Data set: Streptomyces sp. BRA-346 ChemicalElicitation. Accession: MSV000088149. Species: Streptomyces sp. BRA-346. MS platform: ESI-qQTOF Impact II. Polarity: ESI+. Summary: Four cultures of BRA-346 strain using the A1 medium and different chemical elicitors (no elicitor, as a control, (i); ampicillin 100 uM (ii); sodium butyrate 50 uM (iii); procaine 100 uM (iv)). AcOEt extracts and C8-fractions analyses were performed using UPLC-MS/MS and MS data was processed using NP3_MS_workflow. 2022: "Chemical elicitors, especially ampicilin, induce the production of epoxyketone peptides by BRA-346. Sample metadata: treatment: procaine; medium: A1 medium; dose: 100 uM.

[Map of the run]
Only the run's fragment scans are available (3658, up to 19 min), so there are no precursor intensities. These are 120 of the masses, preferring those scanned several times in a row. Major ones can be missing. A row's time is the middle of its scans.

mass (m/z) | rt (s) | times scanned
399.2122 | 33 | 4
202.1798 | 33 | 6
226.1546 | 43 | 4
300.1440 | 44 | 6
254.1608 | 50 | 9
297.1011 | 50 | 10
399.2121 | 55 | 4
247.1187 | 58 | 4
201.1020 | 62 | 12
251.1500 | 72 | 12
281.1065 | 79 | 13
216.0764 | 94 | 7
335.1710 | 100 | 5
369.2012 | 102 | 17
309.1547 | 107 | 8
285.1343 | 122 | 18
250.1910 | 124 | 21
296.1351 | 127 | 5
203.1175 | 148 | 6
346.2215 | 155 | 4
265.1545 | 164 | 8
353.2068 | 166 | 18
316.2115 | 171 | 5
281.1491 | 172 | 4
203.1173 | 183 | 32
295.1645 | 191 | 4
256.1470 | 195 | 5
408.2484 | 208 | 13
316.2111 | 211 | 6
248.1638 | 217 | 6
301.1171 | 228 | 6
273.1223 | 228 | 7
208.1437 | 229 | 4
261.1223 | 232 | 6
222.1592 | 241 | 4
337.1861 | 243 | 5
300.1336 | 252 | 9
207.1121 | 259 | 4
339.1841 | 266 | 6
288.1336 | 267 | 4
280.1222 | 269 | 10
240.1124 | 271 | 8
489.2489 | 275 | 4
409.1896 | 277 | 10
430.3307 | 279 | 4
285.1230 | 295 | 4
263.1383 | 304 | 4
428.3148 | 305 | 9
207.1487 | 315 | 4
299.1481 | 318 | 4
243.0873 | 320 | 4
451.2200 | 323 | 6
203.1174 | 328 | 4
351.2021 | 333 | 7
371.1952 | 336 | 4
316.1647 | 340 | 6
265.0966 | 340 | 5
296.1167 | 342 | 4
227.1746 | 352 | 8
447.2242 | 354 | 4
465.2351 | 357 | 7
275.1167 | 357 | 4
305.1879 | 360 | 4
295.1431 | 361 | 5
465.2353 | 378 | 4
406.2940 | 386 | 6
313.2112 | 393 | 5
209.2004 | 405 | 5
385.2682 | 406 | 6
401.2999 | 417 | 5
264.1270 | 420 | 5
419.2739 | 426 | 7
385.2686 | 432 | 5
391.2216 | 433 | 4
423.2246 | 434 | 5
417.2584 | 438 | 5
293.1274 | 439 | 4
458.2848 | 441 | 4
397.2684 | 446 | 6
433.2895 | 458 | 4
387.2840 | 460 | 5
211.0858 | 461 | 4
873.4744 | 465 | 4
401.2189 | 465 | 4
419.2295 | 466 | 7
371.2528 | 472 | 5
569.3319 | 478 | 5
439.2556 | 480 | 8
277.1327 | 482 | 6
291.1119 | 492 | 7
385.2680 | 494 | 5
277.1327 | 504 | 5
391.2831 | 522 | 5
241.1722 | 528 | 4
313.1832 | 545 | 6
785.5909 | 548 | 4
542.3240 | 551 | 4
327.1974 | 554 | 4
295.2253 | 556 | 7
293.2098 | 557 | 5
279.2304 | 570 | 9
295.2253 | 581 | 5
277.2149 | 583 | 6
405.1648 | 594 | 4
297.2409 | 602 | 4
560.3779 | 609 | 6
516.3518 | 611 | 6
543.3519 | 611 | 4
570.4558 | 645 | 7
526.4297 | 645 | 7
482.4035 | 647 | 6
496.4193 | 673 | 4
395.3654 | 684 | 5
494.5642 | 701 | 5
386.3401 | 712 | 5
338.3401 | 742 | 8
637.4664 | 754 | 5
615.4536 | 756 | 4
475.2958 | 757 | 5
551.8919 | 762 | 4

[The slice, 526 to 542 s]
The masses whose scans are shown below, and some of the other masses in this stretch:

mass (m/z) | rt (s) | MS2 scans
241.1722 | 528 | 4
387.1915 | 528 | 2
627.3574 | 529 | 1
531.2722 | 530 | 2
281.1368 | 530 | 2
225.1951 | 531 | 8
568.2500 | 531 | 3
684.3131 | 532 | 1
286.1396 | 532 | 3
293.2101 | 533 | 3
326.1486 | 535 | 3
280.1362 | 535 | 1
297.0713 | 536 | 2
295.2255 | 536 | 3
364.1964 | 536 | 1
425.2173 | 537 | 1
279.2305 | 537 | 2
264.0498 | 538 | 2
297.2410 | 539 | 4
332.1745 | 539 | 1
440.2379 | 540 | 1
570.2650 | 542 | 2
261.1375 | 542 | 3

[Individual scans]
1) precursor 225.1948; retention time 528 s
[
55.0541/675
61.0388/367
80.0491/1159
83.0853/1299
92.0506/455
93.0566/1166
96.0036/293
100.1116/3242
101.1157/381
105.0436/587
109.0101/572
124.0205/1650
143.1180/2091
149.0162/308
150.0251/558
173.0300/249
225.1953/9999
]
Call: Tentatively Dicyclohexylurea, O=C(NC1CCCCC1)NC1CCCCC1 (C13H24N2O, [M+H]+). Confidence 0.67.
Chance of each structure for C13H24N2O [M+H]+: Dicyclohexylurea, O=C(NC1CCCCC1)NC1CCCCC1 67%; 1-cyclohexyl-3-(cyclopentylmethyl)urea, O=C(NCC1CCCC1)NC1CCCCC1 4%; none of these 29%
Fragment ions: 225.1953 = C13H25N2O+ (precursor); 143.1180 = C7H15N2O+ (loss of C6H10); 100.1116 = C6H14N+ (loss of C7H11NO); 93.0566 = C6H7N+•; 83.0853 = C6H11+ (loss of C7H14N2O); 80.0491 = C5H6N+ (loss of C8H19NO); 55.0541 = C4H7+ (loss of C9H18N2O)

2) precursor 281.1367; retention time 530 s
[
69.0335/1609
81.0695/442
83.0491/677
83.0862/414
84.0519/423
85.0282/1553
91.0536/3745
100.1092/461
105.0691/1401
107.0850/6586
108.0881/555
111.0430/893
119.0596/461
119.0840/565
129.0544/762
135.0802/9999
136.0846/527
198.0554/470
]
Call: Composition C15H21O5+; not identified further. Confidence 0.99.
Chance of each structure for C15H22O6 [M+H-H2O]+: Cc1ccc(C2OC(CO)C(O)C(C(O)CO)O2)cc1C 9%; Cc1ccc(C2OCC(O)C(C(O)C(O)CO)O2)c(C)c1 5%; none of these 86%
Fragment ions: 135.0802 = C9H11O+ (loss of C6H10O4); 129.0544 = C6H9O3+ (loss of C9H12O2); 119.0840 = C9H11+ (loss of C6H10O5); 111.0430 = C6H7O2+ (loss of C9H14O3); 107.0850 = C8H11+ (loss of C7H10O5); 105.0691 = C8H9+ (loss of C7H12O5); 91.0536 = C7H7+ (loss of C8H14O5); 85.0282 = C4H5O2+ (loss of C11H16O3); 83.0862 = C6H11+ (loss of C9H10O5); 83.0491 = C5H7O+ (loss of C10H14O4); 81.0695 = C6H9+; 69.0335 = C4H5O+

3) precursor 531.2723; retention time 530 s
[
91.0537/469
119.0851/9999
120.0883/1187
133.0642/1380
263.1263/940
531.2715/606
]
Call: Fragments with one fitting formula: 119.0851 C9H11+. Ranked ion formulas (unconfirmed): C25H43N2O8S+ 0.09.

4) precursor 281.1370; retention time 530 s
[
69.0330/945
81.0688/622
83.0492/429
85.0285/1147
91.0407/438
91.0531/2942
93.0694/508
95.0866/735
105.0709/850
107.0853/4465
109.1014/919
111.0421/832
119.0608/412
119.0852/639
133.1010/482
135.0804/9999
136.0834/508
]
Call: Composition C15H21O5+; not identified further. Confidence 0.99.
Chance of each structure for C15H22O6 [M+H-H2O]+: Cc1ccc(C2OC(CO)C(O)C(C(O)CO)O2)cc1C 9%; Cc1ccc(C2OCC(O)C(C(O)C(O)CO)O2)c(C)c1 5%; none of these 86%
Fragment ions: 135.0804 = C9H11O+ (loss of C6H10O4); 133.1010 = C10H13+ (loss of C5H8O5); 119.0852 = C9H11+ (loss of C6H10O5); 109.1014 = C8H13+ (loss of C7H8O5); 107.0853 = C8H11+ (loss of C7H10O5); 93.0694 = C7H9+ (loss of C8H12O5); 91.0531 = C7H7+ (loss of C8H14O5); 85.0285 = C4H5O2+ (loss of C11H16O3); 83.0492 = C5H7O+ (loss of C10H14O4); 81.0688 = C6H9+; 69.0330 = C4H5O+

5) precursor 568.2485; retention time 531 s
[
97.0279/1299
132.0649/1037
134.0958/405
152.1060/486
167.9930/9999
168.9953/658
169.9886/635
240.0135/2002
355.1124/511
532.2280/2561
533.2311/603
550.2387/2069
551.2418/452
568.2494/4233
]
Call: Losses from the precursor: H2O to 550.2387, 2 H2O to 532.2280. Fragments with one fitting formula: 132.0649 C5H10NO3+. Ranked ion formulas (unconfirmed): C26H38N3O11+ 0.30.

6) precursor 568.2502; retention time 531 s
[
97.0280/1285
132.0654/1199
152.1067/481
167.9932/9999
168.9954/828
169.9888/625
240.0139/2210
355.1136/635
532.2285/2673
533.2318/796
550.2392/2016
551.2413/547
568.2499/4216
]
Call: Losses from the precursor: H2O to 550.2392, 2 H2O to 532.2285. Fragments with one fitting formula: 132.0654 C5H10NO3+. Ranked ion formulas (unconfirmed): C26H38N3O11+ 0.10.

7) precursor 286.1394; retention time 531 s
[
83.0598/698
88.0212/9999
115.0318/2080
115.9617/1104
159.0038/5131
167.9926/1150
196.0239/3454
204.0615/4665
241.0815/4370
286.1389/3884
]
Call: C13H24N3S2+; most likely C13H23N3S2 as [M+H]+. No structure assigned. Confidence 0.90.
Chance of each structure for C13H23N3S2 [M+H]+: CN(C)C(=S)C(=NC1CCCCC1)C(=S)N(C)C (in silico) 19%; none of these 81%
Fragment ions: 286.1389 = C13H24N3S2+ (precursor); 241.0815 = C11H17N2S2+ (loss of C2H7N); 204.0615 = C7H14N3S2+ (loss of C6H10); 159.0038 = C5H7N2S2+ (loss of C8H17N); 115.9617 = C3H2NS2+ (loss of C10H22N2); 115.0318 = C4H7N2S+ (loss of C9H17NS); 88.0212 = C3H6NS+ (loss of C10H18N2S); 83.0598 = C4H7N2+

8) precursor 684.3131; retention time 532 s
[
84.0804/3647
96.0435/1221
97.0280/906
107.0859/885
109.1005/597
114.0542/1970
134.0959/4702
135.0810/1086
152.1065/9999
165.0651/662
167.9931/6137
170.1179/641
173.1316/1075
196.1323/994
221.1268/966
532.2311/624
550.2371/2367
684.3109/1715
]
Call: Fragments with one fitting formula: 173.1316 C13H17+, 170.1179 C9H16NO2+, 135.0810 C9H11O+, 134.0959 C9H12N+, 114.0542 C5H8NO2+, 109.1005 C8H13+, 107.0859 C8H11+, 84.0804 C5H10N+. Possible markers: 84.0804 (lysine or pipecolate immonium). Ranked ion formulas (unconfirmed): C40H46NO9+ 0.22.

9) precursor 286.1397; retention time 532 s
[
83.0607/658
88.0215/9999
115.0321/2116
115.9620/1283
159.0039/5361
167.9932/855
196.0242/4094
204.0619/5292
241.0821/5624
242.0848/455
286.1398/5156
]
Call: C13H24N3S2+; most likely C13H23N3S2 as [M+H]+. No structure assigned. Confidence 0.90.
Chance of each structure for C13H23N3S2 [M+H]+: CN(C)C(=S)C(=NC1CCCCC1)C(=S)N(C)C (in silico) 19%; none of these 81%
Fragment ions: 286.1398 = C13H24N3S2+ (precursor); 241.0821 = C11H17N2S2+ (loss of C2H7N); 204.0619 = C7H14N3S2+ (loss of C6H10); 159.0039 = C5H7N2S2+ (loss of C8H17N); 115.9620 = C3H2NS2+ (loss of C10H22N2); 115.0321 = C4H7N2S+ (loss of C9H17NS); 88.0215 = C3H6NS+ (loss of C10H18N2S); 83.0607 = C4H7N2+

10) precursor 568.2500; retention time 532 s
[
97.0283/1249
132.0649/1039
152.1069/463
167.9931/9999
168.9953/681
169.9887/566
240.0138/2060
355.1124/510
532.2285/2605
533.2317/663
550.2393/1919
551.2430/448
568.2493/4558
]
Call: Losses from the precursor: H2O to 550.2393, 2 H2O to 532.2285. Fragments with one fitting formula: 132.0649 C5H10NO3+. Ranked ion formulas (unconfirmed): C26H38N3O11+ 0.09.

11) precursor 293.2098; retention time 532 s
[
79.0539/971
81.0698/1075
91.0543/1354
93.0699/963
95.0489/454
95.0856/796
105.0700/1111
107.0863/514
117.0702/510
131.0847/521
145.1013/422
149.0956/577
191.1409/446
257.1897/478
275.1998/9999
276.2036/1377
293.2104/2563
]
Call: C18H29O3+; most likely C18H28O3 as [M+H]+. No structure assigned. Confidence 0.82.
Chance of each structure for C18H28O3 [M+H]+: 10-OPDA, CCC=CCC1C=CC(=O)C1CCCCCCCC(=O)O 11%; 8-[3-oxo-2-[(E)-pent-2-enyl]cyclopenten-1-yl]octanoic acid, CCC=CCC1=C(CCCCCCCC(=O)O)CCC1=O 11%; none of these 78%
Fragment ions: 293.2104 = C18H29O3+ (precursor); 275.1998 = C18H27O2+ (loss of H2O); 257.1897 = C18H25O+ (loss of 2 H2O); 149.0956 = C10H13O+ (loss of C8H16O2); 145.1013 = C11H13+ (loss of C7H16O3); 131.0847 = C10H11+ (loss of C8H18O3); 117.0702 = C9H9+ (loss of C9H20O3); 107.0863 = C8H11+ (loss of C10H18O3); 105.0700 = C8H9+ (loss of C10H20O3); 95.0856 = C7H11+ (loss of C11H18O3); 95.0489 = C6H7O+ (loss of C12H22O2); 93.0699 = C7H9+; 91.0543 = C7H7+; 81.0698 = C6H9+; 79.0539 = C6H7+

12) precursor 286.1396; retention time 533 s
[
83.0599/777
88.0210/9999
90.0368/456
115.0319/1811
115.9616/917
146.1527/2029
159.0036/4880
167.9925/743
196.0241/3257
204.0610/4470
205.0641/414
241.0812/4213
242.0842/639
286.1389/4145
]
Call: C13H24N3S2+; most likely C13H23N3S2 as [M+H]+. No structure assigned. Confidence 0.89.
Chance of each structure for C13H23N3S2 [M+H]+: CN(C)C(=S)C(=NC1CCCCC1)C(=S)N(C)C (in silico) 19%; none of these 81%
Fragment ions: 286.1389 = C13H24N3S2+ (precursor); 241.0812 = C11H17N2S2+ (loss of C2H7N); 204.0610 = C7H14N3S2+ (loss of C6H10); 159.0036 = C5H7N2S2+ (loss of C8H17N); 115.9616 = C3H2NS2+ (loss of C10H22N2); 115.0319 = C4H7N2S+ (loss of C9H17NS); 90.0368 = C3H8NS+ (loss of C10H16N2S); 88.0210 = C3H6NS+ (loss of C10H18N2S); 83.0599 = C4H7N2+

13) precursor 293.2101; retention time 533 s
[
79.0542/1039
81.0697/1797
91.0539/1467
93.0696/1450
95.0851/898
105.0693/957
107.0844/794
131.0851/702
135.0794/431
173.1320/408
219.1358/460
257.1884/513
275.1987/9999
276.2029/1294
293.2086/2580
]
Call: Composition C18H29O3+; not identified further. Confidence 1.00. Class: Fatty Acyls.
Fragment ions: 293.2086 = C18H29O3+ (precursor); 275.1987 = C18H27O2+ (loss of H2O); 257.1884 = C18H25O+ (loss of 2 H2O); 219.1358 = C14H19O2+ (loss of C4H10O); 173.1320 = C13H17+ (loss of C5H12O3); 135.0794 = C9H11O+ (loss of C9H18O2); 131.0851 = C10H11+ (loss of C8H18O3); 107.0844 = C8H11+ (loss of C10H18O3); 105.0693 = C8H9+ (loss of C10H20O3); 95.0851 = C7H11+ (loss of C11H18O3); 93.0696 = C7H9+; 91.0539 = C7H7+; 81.0697 = C6H9+; 79.0542 = C6H7+

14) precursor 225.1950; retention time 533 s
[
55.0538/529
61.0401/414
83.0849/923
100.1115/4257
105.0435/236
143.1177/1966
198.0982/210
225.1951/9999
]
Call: Best structure, with high confidence: Dicyclohexylurea, O=C(NC1CCCCC1)NC1CCCCC1 (C13H24N2O, [M+H]+). Confidence 0.98. Class: Organic carbonic acids and derivatives.
Chance of each structure for C13H24N2O [M+H]+: Dicyclohexylurea, O=C(NC1CCCCC1)NC1CCCCC1 98%; none of these 2%
Fragment ions: 225.1951 = C13H25N2O+ (precursor); 143.1177 = C7H15N2O+ from *NC(=O)NC1CCCCC1; 100.1115 = C6H14N+ from *NC1CCCCC1; 83.0849 = C6H11+ from *C1CCCCC1; 55.0538 = C4H7+ (loss of C9H18N2O)

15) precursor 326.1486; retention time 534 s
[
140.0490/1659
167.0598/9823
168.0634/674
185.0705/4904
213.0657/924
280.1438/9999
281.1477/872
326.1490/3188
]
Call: C18H20N3O3+; most likely C18H19N3O3 as [M+H]+. No structure assigned. Confidence 1.00.
Chance of each structure for C18H19N3O3 [M+H]+: CCC(C)C(NC(=O)c1cc2c(cn1)[nH]c1ccccc12)C(=O)O 12%; CCC(C)C(NC(=O)c1nccc2c1[nH]c1ccccc12)C(=O)O (in silico) 9%; CC(C)CC(NC(=O)c1cc2c(cn1)[nH]c1ccccc12)C(=O)O 5%; none of these 74%
Fragment ions: 326.1490 = C18H20N3O3+ (precursor); 280.1438 = C17H18N3O+ (loss of CH2O2); 213.0657 = C12H9N2O2+ (loss of C6H11NO); 185.0705 = C11H9N2O+ (loss of C7H11NO2); 167.0598 = C11H7N2+ (loss of C7H13NO3); 140.0490 = C10H6N+ (loss of C8H14N2O3)

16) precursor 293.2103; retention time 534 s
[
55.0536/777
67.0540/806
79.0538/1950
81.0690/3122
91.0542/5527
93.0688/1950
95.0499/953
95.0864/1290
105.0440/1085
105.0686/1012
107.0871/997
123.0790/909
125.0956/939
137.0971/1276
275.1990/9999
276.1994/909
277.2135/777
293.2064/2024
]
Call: Composition C18H29O3+; not identified further. Confidence 1.00.
Fragment ions: 275.1990 = C18H27O2+ (loss of H2O); 125.0956 = C8H13O+ (loss of C10H16O2); 123.0790 = C8H11O+ (loss of C10H18O2); 105.0686 = C8H9+ (loss of C10H20O3); 95.0864 = C7H11+ (loss of C11H18O3); 95.0499 = C6H7O+ (loss of C12H22O2); 93.0688 = C7H9+; 91.0542 = C7H7+; 81.0690 = C6H9+; 79.0538 = C6H7+; 67.0540 = C5H7+; 55.0536 = C4H7+

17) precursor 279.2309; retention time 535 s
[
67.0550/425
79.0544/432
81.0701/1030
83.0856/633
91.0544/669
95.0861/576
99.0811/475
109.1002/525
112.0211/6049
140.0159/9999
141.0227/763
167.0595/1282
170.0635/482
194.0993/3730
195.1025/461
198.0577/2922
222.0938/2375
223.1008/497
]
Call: Composition C18H31O2+; not identified further. Another ion of the same compound would help confirm this. Some main peaks are unassigned, so the spectrum may be mixed.

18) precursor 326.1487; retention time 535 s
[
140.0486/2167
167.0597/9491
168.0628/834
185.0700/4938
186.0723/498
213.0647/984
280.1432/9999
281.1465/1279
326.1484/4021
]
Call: C18H20N3O3+; most likely C18H19N3O3 as [M+H]+. No structure assigned. Confidence 1.00.
Chance of each structure for C18H19N3O3 [M+H]+: CCC(C)C(NC(=O)c1cc2c(cn1)[nH]c1ccccc12)C(=O)O 12%; CCC(C)C(NC(=O)c1nccc2c1[nH]c1ccccc12)C(=O)O (in silico) 9%; CC(C)CC(NC(=O)c1cc2c(cn1)[nH]c1ccccc12)C(=O)O 5%; none of these 74%
Fragment ions: 326.1484 = C18H20N3O3+ (precursor); 280.1432 = C17H18N3O+ (loss of CH2O2); 213.0647 = C12H9N2O2+ (loss of C6H11NO); 185.0700 = C11H9N2O+ (loss of C7H11NO2); 167.0597 = C11H7N2+ (loss of C7H13NO3); 140.0486 = C10H6N+ (loss of C8H14N2O3)

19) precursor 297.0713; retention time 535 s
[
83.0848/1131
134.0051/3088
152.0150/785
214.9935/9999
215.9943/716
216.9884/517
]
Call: Tentatively N-cyclohexyl-1,3-benzothiazole-2-sulfonamide, O=S(=O)(NC1CCCCC1)c1nc2ccccc2s1 (C13H16N2O2S2, [M+H]+). Confidence 0.55. Class: Benzothiazoles.
Chance of each structure for C13H16N2O2S2 [M+H]+: N-cyclohexyl-1,3-benzothiazole-2-sulfonamide, O=S(=O)(NC1CCCCC1)c1nc2ccccc2s1 55%; none of these 45%
Fragment ions: 214.9935 = C7H7N2O2S2+ (loss of C6H10); 152.0150 = C7H6NOS+ (loss of C6H11NOS); 134.0051 = C7H4NS+ (loss of C6H13NO2S); 83.0848 = C6H11+

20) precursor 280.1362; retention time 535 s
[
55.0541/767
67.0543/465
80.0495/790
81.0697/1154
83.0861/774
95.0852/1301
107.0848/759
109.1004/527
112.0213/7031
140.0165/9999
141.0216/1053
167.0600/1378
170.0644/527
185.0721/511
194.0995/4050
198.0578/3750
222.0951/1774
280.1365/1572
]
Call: Fragments with one fitting formula: 109.1004 C8H13+, 107.0848 C8H11+, 95.0852 C7H11+, 83.0861 C6H11+, 81.0697 C6H9+, 80.0495 C5H6N+, 55.0541 C4H7+. Ranked ion formulas (unconfirmed): C15H22NO2S+ 0.46.

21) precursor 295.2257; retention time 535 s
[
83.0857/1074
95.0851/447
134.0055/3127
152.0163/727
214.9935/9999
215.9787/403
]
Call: Best ion formula, uncertain: C18H31O3+. The call may need more than this one scan. Some main peaks are unassigned, so the spectrum may be mixed.

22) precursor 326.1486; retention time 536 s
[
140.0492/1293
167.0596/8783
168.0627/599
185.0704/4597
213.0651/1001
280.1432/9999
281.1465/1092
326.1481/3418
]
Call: C18H20N3O3+; most likely C18H19N3O3 as [M+H]+. No structure assigned. Confidence 1.00.
Chance of each structure for C18H19N3O3 [M+H]+: CCC(C)C(NC(=O)c1cc2c(cn1)[nH]c1ccccc12)C(=O)O 12%; CCC(C)C(NC(=O)c1nccc2c1[nH]c1ccccc12)C(=O)O (in silico) 9%; CC(C)CC(NC(=O)c1cc2c(cn1)[nH]c1ccccc12)C(=O)O 5%; none of these 74%
Fragment ions: 326.1481 = C18H20N3O3+ (precursor); 280.1432 = C17H18N3O+ (loss of CH2O2); 213.0651 = C12H9N2O2+ (loss of C6H11NO); 185.0704 = C11H9N2O+ (loss of C7H11NO2); 167.0596 = C11H7N2+ (loss of C7H13NO3); 140.0492 = C10H6N+ (loss of C8H14N2O3)

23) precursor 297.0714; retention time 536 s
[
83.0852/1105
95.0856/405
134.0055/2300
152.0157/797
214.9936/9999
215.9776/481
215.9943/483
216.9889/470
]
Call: Tentatively N-cyclohexyl-1,3-benzothiazole-2-sulfonamide, O=S(=O)(NC1CCCCC1)c1nc2ccccc2s1 (C13H16N2O2S2, [M+H]+). Confidence 0.55. Class: Benzothiazoles.
Chance of each structure for C13H16N2O2S2 [M+H]+: N-cyclohexyl-1,3-benzothiazole-2-sulfonamide, O=S(=O)(NC1CCCCC1)c1nc2ccccc2s1 55%; none of these 45%
Fragment ions: 214.9936 = C7H7N2O2S2+ (loss of C6H10); 152.0157 = C7H6NOS+ (loss of C6H11NOS); 134.0055 = C7H4NS+ (loss of C6H13NO2S); 95.0856 = C7H11+; 83.0852 = C6H11+

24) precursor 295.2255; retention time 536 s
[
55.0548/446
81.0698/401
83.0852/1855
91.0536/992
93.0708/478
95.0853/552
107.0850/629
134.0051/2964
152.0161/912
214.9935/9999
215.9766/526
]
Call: Fragments with one fitting formula: 107.0850 C8H11+, 95.0853 C7H11+, 91.0536 C7H7+, 83.0852 C6H11+.

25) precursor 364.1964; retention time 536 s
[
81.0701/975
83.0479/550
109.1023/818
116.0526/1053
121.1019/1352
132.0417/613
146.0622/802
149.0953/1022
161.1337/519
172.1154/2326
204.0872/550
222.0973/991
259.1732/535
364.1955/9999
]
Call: Fragments with one fitting formula: 121.1019 C9H13+, 81.0701 C6H9+. Ranked ion formulas (unconfirmed): C17H34NO3S2+ 0.09.

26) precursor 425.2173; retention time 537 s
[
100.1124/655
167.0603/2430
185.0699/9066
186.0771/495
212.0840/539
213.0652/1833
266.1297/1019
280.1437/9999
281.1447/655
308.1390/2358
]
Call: C23H29N4O4+; most likely C23H28N4O4 as [M+H]+. No structure assigned. Confidence 0.95. Class: Carboxylic acids and derivatives.
Chance of each structure for C23H28N4O4 [M+H]+: CC(C)CC(NC(=O)c1cc2c(cn1)[nH]c1ccccc12)C(=O)NC(C(=O)O)C(C)C 21%; CCC(C)C(NC(=O)c1cc2c(cn1)[nH]c1ccccc12)C(=O)NC(C(=O)O)C(C)C 19%; none of these 60%
Fragment ions: 308.1390 = C18H18N3O2+ (loss of C5H11NO2); 280.1437 = C17H18N3O+ (loss of C6H11NO3); 213.0652 = C12H9N2O2+; 185.0699 = C11H9N2O+; 167.0603 = C11H7N2+; 100.1124 = C6H14N+

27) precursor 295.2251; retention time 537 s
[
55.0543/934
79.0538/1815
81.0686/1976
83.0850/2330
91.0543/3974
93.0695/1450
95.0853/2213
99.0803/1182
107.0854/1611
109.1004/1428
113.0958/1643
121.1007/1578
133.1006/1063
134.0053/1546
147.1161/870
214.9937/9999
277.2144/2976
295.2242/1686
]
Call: Best ion formula, uncertain: C18H31O3+. A better scan would help confirm this. Confidence 0.61.
Fragment ions: 295.2242 = C18H31O3+ (precursor); 277.2144 = C18H29O2+ (loss of H2O); 147.1161 = C11H15+ (loss of C7H16O3); 133.1006 = C10H13+ (loss of C8H18O3); 121.1007 = C9H13+ (loss of C9H18O3); 113.0958 = C7H13O+ (loss of C11H18O2); 109.1004 = C8H13+ (loss of C10H18O3); 107.0854 = C8H11+ (loss of C10H20O3); 99.0803 = C6H11O+ (loss of C12H20O2); 95.0853 = C7H11+; 93.0695 = C7H9+; 91.0543 = C7H7+; 83.0850 = C6H11+; 81.0686 = C6H9+; 79.0538 = C6H7+; 55.0543 = C4H7+

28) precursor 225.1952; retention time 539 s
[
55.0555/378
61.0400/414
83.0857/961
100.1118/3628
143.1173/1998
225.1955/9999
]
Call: Best structure, with high confidence: Dicyclohexylurea, O=C(NC1CCCCC1)NC1CCCCC1 (C13H24N2O, [M+H]+). Confidence 0.99. Class: Organic carbonic acids and derivatives.
Chance of each structure for C13H24N2O [M+H]+: Dicyclohexylurea, O=C(NC1CCCCC1)NC1CCCCC1 99%; none of these 1%
Fragment ions: 225.1955 = C13H25N2O+ (precursor); 143.1173 = C7H15N2O+ from *NC(=O)NC1CCCCC1; 100.1118 = C6H14N+ from *NC1CCCCC1; 83.0857 = C6H11+ from *C1CCCCC1

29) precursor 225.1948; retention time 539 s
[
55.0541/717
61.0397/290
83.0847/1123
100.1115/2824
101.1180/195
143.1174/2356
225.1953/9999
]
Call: Level 2: Dicyclohexylurea | C13H24N2O | [M+H]+ | O=C(NC1CCCCC1)NC1CCCCC1. (Organic carbonic acids and derivatives).
Fragment ions: 225.1953 = C13H25N2O+ (precursor); 143.1174 = C7H15N2O+ from *NC(=O)NC1CCCCC1; 100.1115 = C6H14N+ from *NC1CCCCC1; 83.0847 = C6H11+ from *C1CCCCC1; 55.0541 = C4H7+ (loss of C9H18N2O)

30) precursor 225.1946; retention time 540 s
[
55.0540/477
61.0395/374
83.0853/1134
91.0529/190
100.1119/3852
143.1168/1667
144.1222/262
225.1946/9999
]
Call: Best structure, with high confidence: Dicyclohexylurea, O=C(NC1CCCCC1)NC1CCCCC1 (C13H24N2O, [M+H]+). Confidence 0.99.
Chance of each structure for C13H24N2O [M+H]+: Dicyclohexylurea, O=C(NC1CCCCC1)NC1CCCCC1 99%; none of these 1%
Fragment ions: 225.1946 = C13H25N2O+ (precursor); 143.1168 = C7H15N2O+ from *NC(=O)NC1CCCCC1; 100.1119 = C6H14N+ from *NC1CCCCC1; 91.0529 = C7H7+; 83.0853 = C6H11+ from *C1CCCCC1; 55.0540 = C4H7+ (loss of C9H18N2O)

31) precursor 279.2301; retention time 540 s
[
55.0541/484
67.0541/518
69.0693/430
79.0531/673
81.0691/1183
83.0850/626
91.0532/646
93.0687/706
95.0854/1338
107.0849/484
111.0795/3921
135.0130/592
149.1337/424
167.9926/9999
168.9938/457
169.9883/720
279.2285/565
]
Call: Best ion formula, uncertain: C18H31O2+. Another ion of the same compound would help confirm this. Some main peaks are unassigned, so the spectrum may be mixed.

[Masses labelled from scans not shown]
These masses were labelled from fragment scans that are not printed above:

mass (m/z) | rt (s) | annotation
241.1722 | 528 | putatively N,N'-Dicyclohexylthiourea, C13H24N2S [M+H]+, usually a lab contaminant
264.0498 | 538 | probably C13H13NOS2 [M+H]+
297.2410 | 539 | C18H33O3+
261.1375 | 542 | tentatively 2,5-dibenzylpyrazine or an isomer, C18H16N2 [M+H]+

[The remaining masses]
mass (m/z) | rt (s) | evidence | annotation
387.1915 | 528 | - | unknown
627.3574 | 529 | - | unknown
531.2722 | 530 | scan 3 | unknown
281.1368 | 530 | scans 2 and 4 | C15H21O5+
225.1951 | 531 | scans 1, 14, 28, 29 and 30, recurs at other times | Dicyclohexylurea, C13H24N2O [M+H]+, usually a lab contaminant (perhaps background, or a peak's tail)
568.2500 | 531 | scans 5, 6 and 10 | unknown
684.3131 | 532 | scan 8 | unknown
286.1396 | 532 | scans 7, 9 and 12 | probably C13H23N3S2 [M+H]+
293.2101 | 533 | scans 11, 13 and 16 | probably C18H28O3 [M+H]+
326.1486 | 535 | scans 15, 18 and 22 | probably C18H19N3O3 [M+H]+
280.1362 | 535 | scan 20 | unknown
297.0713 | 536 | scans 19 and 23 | tentatively N-cyclohexyl-1,3-benzothiazole-2-sulfonamide, C13H16N2O2S2 [M+H]+, usually a lab contaminant
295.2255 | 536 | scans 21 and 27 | tentatively C18H31O3+ (the spectrum may be mixed)
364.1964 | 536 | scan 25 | unknown
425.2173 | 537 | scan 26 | probably C23H28N4O4 [M+H]+
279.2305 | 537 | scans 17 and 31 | probably C18H31O2+ (the spectrum may be mixed)
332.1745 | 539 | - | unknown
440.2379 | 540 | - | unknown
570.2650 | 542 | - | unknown